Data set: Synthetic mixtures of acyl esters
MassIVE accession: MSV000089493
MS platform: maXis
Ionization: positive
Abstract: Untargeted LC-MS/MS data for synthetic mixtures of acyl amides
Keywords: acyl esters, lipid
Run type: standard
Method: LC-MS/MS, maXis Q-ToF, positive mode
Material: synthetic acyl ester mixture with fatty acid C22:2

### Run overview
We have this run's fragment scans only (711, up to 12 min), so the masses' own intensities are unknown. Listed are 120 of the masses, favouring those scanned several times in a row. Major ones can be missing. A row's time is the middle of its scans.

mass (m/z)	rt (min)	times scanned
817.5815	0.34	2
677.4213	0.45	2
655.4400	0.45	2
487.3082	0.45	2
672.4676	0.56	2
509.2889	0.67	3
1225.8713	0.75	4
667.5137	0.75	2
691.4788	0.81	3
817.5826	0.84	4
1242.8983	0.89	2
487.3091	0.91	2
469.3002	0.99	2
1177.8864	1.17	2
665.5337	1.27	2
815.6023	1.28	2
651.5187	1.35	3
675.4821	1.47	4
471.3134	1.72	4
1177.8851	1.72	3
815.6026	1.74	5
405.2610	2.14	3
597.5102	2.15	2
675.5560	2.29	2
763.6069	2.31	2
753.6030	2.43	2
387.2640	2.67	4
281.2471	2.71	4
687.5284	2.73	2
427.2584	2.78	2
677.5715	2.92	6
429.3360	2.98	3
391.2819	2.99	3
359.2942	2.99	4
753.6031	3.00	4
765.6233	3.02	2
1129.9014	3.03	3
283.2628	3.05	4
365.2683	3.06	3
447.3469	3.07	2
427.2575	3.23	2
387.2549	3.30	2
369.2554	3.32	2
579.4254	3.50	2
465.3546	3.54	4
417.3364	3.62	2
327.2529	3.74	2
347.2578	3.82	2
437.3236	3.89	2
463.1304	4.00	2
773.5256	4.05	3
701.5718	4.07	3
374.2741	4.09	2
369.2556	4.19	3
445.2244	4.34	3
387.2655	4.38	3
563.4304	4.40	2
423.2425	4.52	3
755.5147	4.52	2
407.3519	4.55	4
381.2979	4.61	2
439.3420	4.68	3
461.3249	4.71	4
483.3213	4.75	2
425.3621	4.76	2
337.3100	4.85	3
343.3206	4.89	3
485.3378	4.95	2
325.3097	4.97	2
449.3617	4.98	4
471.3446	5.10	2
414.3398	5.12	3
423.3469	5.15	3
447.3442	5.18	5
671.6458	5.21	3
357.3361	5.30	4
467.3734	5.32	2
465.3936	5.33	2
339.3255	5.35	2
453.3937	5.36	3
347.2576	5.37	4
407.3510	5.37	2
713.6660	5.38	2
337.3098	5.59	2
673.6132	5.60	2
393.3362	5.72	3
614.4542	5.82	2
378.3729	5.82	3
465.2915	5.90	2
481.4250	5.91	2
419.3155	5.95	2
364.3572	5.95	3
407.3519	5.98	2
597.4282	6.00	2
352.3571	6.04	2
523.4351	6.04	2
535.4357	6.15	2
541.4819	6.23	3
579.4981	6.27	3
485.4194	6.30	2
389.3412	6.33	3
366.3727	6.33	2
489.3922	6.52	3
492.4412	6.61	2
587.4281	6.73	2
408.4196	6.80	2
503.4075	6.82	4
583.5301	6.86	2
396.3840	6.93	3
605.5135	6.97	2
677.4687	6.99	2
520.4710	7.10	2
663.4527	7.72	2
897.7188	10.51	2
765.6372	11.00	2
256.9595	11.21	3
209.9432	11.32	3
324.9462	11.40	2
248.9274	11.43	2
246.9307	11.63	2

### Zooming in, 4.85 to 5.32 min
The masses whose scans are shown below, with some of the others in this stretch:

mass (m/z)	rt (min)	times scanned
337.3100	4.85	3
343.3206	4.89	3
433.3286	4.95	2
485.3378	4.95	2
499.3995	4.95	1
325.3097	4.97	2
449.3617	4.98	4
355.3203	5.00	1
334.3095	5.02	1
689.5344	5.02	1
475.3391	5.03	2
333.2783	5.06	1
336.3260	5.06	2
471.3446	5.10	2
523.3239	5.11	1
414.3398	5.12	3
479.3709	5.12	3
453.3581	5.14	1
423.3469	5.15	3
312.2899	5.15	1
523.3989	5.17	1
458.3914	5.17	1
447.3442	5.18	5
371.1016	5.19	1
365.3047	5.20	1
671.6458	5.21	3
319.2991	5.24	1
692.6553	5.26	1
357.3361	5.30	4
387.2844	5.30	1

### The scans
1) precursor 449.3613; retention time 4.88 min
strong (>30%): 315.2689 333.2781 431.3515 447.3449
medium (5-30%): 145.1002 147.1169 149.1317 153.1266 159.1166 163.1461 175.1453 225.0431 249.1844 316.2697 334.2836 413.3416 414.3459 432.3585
Composition C28H49O4+; not identified further. (p = 0.98).
Peaks:
  431.3515 = C28H47O3+ (loss of H2O)
  413.3416 = C28H45O2+ (loss of 2 H2O)
  315.2689 = C22H35O+ (loss of C6H14O3)
  249.1844 = C16H25O2+
  159.1166 = C12H15+

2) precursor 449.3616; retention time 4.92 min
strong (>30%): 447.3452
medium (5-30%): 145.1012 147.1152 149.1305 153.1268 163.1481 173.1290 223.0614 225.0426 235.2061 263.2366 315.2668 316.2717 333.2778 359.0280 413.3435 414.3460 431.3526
Composition C28H49O4+; not identified further.

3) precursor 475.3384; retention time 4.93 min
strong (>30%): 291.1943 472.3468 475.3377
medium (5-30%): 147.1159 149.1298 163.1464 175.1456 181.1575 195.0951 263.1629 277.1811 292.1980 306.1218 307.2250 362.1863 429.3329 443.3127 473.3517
Precursor loses CH4O to 443.3127, CH2O2 to 429.3329.

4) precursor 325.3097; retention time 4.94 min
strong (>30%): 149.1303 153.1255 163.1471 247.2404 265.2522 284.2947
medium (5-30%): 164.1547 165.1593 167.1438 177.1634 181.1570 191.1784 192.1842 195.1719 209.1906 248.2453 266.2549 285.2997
Composition C21H41O2+; not identified further. Another ion of the same compound would help confirm this. Some main peaks are unassigned, so the spectrum may be mixed.

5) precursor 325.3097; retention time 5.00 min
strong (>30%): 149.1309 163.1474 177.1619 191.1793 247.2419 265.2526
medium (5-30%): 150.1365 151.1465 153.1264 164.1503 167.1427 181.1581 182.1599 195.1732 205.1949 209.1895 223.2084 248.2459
C21H41O2+; most likely C21H40O2 as [M+H]+. No structure assigned. (p = 0.91). Class: Fatty Acyls.
Peaks:
  265.2526 = C18H33O+ (loss of C3H8O)
  247.2419 = C18H31+
  209.1895 = C14H25O+ (loss of C7H16O)
  195.1732 = C13H23O+ (loss of C8H18O)
  181.1581 = C12H21O+ (loss of C9H20O)
  167.1427 = C11H19O+ (loss of C10H22O)

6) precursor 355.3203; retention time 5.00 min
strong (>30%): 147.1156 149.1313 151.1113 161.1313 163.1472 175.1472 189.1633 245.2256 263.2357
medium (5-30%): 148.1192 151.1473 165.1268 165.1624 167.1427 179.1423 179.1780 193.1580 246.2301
C22H43O3+; most likely C22H42O3 as [M+H]+. No structure assigned. This scan alone may not settle the call. (p = 0.73).
Peaks:
  193.1580 = C13H21O+
  189.1633 = C14H21+
  179.1423 = C12H19O+
  167.1427 = C11H19O+ (loss of C11H24O2)
  165.1268 = C11H17O+
  151.1473 = C11H19+

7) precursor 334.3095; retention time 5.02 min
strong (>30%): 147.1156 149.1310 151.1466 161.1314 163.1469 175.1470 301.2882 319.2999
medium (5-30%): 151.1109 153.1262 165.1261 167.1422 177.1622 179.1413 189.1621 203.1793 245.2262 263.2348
Best ion formula, uncertain: C22H40NO+. This scan alone may not settle the call. (p = 0.75).
Peaks:
  245.2262 = C18H29+ (loss of C4H11NO)
  203.1793 = C15H23+ (loss of C7H17NO)
  167.1422 = C11H19O+ (loss of C11H21N)

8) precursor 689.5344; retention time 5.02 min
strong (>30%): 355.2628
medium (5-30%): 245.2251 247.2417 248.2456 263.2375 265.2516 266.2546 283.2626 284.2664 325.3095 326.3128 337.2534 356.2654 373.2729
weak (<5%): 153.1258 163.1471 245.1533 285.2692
Composition C42H73O7+; not identified further. (p = 0.98). Class: Steroids and steroid derivatives.
Peaks:
  373.2729 = C24H37O3+
  355.2628 = C24H35O2+
  337.2534 = C24H33O+
  325.3095 = C21H41O2+
  283.2626 = C18H35O2+
  265.2516 = C18H33O+
  263.2375 = C18H31O+
  247.2417 = C18H31+
  245.2251 = C18H29+
  245.1533 = C16H21O2+

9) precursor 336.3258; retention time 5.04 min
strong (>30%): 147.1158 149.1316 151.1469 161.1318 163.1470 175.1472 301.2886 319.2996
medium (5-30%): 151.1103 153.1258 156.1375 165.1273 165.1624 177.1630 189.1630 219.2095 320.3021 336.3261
Composition C22H42NO+; not identified further. (p = 0.93).
Peaks:
  336.3261 = precursor
  319.2996 = C22H39O+ (loss of NH3)
  301.2886 = C22H37+ (loss of H2O + NH3)
  219.2095 = C16H27+ (loss of C6H15NO)
  165.1273 = C11H17O+ (loss of C11H25N)
  156.1375 = C9H18NO+ (loss of C13H24)
  151.1469 = C11H19+ (loss of C11H23NO)

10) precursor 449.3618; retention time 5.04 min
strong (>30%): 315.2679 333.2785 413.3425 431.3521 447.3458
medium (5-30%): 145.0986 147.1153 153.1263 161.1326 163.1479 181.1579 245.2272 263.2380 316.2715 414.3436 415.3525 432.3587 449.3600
Composition C28H49O4+; not identified further. (p = 0.98).
Peaks:
  449.3600 = precursor
  432.3587 = C28H48O3+•
  431.3521 = C28H47O3+ (loss of H2O)
  413.3425 = C28H45O2+ (loss of 2 H2O)
  315.2679 = C22H35O+ (loss of C6H14O3)
  181.1579 = C12H21O+

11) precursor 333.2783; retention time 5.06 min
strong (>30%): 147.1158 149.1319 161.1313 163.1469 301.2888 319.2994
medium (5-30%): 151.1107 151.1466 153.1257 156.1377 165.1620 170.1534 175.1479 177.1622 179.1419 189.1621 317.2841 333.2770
Best ion formula, uncertain: C22H37O2+. (p = 0.77).
Peaks:
  179.1419 = C12H19O+ (loss of C10H18O)

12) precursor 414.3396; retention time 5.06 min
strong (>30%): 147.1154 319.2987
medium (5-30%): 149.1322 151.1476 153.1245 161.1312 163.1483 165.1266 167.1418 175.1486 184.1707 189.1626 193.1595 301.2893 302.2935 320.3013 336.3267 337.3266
Low-mass fragments fit 151.1476 C11H19+.

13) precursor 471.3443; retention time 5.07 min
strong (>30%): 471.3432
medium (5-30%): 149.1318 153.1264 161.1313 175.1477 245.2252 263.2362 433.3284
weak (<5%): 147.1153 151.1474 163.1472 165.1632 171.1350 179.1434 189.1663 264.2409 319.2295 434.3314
Best ion formula, uncertain: C28H48NaO4+. (p = 0.57).
Peaks:
  471.3432 = precursor
  263.2362 = C18H31O+
  245.2252 = C18H29+
  179.1434 = C12H19O+
  165.1632 = C12H21+
  151.1474 = C11H19+

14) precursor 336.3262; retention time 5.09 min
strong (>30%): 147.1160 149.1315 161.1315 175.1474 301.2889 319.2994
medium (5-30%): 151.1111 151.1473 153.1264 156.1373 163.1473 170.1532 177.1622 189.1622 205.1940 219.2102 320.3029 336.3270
Composition C22H42NO+; not identified further. (p = 0.93).
Peaks:
  336.3270 = precursor
  319.2994 = C22H39O+ (loss of NH3)
  301.2889 = C22H37+ (loss of H2O + NH3)
  219.2102 = C16H27+ (loss of C6H15NO)
  205.1940 = C15H25+ (loss of C7H17NO)
  170.1532 = C10H20NO+ (loss of C12H22)
  156.1373 = C9H18NO+ (loss of C13H24)
  151.1473 = C11H19+ (loss of C11H23NO)

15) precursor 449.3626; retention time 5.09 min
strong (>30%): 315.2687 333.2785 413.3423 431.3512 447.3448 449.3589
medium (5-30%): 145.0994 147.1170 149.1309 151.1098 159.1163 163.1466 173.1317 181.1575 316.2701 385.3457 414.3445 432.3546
Composition C28H49O4+; not identified further. (p = 0.98).
Peaks:
  449.3589 = precursor
  431.3512 = C28H47O3+ (loss of H2O)
  413.3423 = C28H45O2+ (loss of 2 H2O)
  385.3457 = C27H45O+ (loss of CH2O2 + H2O)
  315.2687 = C22H35O+ (loss of C6H14O3)
  181.1575 = C12H21O+
  173.1317 = C13H17+
  159.1163 = C12H15+

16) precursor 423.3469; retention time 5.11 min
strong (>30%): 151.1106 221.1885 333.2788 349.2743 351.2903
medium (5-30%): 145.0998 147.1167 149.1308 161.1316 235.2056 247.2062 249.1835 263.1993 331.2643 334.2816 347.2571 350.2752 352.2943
C26H47O4+; most likely C26H46O4 as [M+H]+. No structure assigned. (p = 0.77).
Peaks:
  351.2903 = C22H39O3+ (loss of C4H8O)
  349.2743 = C22H37O3+ (loss of C4H10O)
  263.1993 = C17H27O2+ (loss of C9H20O2)
  249.1835 = C16H25O2+ (loss of C10H22O2)
  247.2062 = C17H27O+ (loss of C9H20O3)
  235.2056 = C16H27O+ (loss of C10H20O3)

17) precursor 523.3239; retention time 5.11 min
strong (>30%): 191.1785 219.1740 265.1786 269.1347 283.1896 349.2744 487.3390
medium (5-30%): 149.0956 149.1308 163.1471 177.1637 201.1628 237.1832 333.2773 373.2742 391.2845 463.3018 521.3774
C27H48NaO8+; most likely C27H48O8 as [M+Na]+. No structure assigned. This scan alone may not settle the call. (p = 0.80).
Peaks:
  463.3018 = C25H44NaO6+ (loss of C2H4O2)
  391.2845 = C24H39O4+
  373.2742 = C24H37O3+
  349.2744 = C22H37O3+ (loss of C5H11NaO5)
  283.1896 = C16H27O4+
  269.1347 = C12H22NaO5+
  265.1786 = C16H25O3+
  237.1832 = C13H26NaO2+
  219.1740 = C15H23O+
  201.1628 = C15H21+
  191.1785 = C14H23+
  149.0956 = C10H13O+
Possible structures for C27H48O8 [M+Na]+ (probability):
  2,3-diacetyloxypropyl 12-acetyloxyoctadecanoate, CCCCCCC(CCCCCCCCCCC(=O)OCC(COC(C)=O)OC(C)=O)OC(C)=O, p=27%
  1,3-diacetyloxypropan-2-yl 12-acetyloxyoctadecanoate, CCCCCCC(CCCCCCCCCCC(=O)OC(COC(C)=O)COC(C)=O)OC(C)=O, p=5%
  CCCCCCCC(CCCCCCCCCC(=O)OCC(COC(C)=O)OC(C)=O)OC(C)=O, p=5%
  not listed, p=63%

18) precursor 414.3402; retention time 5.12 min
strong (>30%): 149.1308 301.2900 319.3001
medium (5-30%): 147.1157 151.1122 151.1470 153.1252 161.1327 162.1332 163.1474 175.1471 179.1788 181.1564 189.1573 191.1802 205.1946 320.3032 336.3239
No annotation.

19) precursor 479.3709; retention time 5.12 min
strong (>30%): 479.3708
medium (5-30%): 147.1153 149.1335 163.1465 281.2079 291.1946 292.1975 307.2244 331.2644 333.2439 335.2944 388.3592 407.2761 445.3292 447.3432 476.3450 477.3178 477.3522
Precursor loses CH4O to 447.3432.

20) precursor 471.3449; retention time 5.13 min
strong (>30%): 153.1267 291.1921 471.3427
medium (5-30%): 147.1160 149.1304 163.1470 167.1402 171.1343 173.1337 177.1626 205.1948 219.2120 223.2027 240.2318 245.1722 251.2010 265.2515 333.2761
Composition C28H48NaO4+; not identified further. Another ion of the same compound would help confirm this. (p = 0.95).
Peaks:
  291.1921 = C16H28NaO3+ (loss of C12H20O)
  265.2515 = C18H33O+
  251.2010 = C16H27O2+
  223.2027 = C13H28NaO+
  205.1948 = C15H25+
  167.1402 = C9H20NaO+

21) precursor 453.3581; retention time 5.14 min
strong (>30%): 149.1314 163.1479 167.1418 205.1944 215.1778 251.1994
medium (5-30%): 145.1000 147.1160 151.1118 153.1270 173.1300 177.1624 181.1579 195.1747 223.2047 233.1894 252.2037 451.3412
Best ion formula, uncertain: C27H49O5+. (p = 0.90).
Peaks:
  251.1994 = C16H27O2+
  233.1894 = C16H25O+
  223.2047 = C15H27O+
  205.1944 = C15H25+
  195.1747 = C13H23O+
  181.1579 = C12H21O+
  167.1418 = C11H19O+

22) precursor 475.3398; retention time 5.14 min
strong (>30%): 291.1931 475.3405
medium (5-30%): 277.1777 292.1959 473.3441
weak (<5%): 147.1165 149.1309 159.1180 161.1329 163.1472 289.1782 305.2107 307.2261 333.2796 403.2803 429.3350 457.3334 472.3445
Best ion formula, uncertain: C27H48NaO5+. (p = 0.57).
Peaks:
  475.3405 = precursor
  429.3350 = C26H46NaO3+ (loss of CH2O2)
  403.2803 = C23H40NaO4+ (loss of C4H8O)
  305.2107 = C19H29O3+
  291.1931 = C16H28NaO3+ (loss of C11H20O2)
  277.1777 = C15H26NaO3+ (loss of C12H22O2)

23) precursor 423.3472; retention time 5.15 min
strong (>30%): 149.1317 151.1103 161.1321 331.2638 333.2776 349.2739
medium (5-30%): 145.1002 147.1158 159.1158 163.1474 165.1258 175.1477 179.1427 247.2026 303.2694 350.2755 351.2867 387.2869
C26H47O4+; most likely C26H46O4 as [M+H]+. No structure assigned. (p = 0.77).
Peaks:
  349.2739 = C22H37O3+ (loss of C4H10O)
  179.1427 = C12H19O+
  159.1158 = C12H15+

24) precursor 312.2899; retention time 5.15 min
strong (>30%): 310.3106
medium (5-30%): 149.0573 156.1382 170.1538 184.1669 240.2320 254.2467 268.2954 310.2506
C19H38NO2+; most likely C19H37NO2 as [M+H]+. No structure assigned. Some main peaks are unassigned, so the spectrum may be mixed.

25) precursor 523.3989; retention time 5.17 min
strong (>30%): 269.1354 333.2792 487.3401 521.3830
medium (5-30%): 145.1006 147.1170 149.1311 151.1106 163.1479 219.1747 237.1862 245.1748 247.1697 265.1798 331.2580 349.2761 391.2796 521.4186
Best ion formula, uncertain: C31H55O6+. Another ion of the same compound would help confirm this.

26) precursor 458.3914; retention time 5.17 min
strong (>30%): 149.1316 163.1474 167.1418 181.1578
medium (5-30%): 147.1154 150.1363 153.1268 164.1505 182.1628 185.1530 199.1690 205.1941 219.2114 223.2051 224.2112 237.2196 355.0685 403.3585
No annotation.

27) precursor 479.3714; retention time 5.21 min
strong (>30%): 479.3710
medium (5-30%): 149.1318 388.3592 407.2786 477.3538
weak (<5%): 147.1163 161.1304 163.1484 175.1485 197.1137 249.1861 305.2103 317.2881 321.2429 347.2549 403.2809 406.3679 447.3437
Precursor loses CH4O to 447.3437.

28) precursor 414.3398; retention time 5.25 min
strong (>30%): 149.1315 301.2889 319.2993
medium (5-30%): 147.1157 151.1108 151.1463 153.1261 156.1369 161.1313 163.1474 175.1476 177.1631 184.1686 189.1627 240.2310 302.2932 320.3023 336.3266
Tentative formulas, best first: C24H48NO2S+, score 0.11.

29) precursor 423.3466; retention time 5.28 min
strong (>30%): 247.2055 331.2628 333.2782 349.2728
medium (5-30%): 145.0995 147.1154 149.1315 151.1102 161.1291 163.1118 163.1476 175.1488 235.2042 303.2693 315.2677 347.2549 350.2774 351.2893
C26H47O4+; most likely C26H46O4 as [M+H]+. No structure assigned. (p = 0.77).
Peaks:
  351.2893 = C22H39O3+ (loss of C4H8O)
  349.2728 = C22H37O3+ (loss of C4H10O)
  247.2055 = C17H27O+ (loss of C9H20O3)
  235.2042 = C16H27O+ (loss of C10H20O3)
  163.1118 = C11H15O+

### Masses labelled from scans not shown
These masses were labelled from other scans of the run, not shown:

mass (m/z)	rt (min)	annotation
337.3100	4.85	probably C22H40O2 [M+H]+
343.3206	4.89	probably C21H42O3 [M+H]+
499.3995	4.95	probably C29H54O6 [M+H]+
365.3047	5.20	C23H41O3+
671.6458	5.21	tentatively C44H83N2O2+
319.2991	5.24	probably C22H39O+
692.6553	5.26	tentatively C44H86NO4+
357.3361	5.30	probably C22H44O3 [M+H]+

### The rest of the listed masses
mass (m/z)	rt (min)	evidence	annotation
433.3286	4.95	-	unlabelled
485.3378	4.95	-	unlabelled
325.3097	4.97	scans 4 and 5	probably C21H40O2 [M+H]+
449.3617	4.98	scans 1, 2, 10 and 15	C28H49O4+
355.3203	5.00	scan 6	probably C22H42O3 [M+H]+
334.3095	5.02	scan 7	tentatively C22H40NO+
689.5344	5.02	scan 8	C42H73O7+
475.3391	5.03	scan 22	tentatively C27H48NaO5+
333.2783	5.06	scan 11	tentatively C22H37O2+
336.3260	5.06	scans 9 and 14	C22H42NO+
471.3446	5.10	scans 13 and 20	tentatively C28H48NaO4+
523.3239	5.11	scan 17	probably C27H48O8 [M+Na]+
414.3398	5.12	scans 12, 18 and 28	unlabelled
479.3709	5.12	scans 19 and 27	unlabelled
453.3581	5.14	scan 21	tentatively C27H49O5+
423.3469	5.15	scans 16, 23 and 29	probably C26H46O4 [M+H]+
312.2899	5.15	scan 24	probably C19H37NO2 [M+H]+ (the spectrum may be mixed)
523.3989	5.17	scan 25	tentatively C31H55O6+
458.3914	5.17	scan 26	unlabelled
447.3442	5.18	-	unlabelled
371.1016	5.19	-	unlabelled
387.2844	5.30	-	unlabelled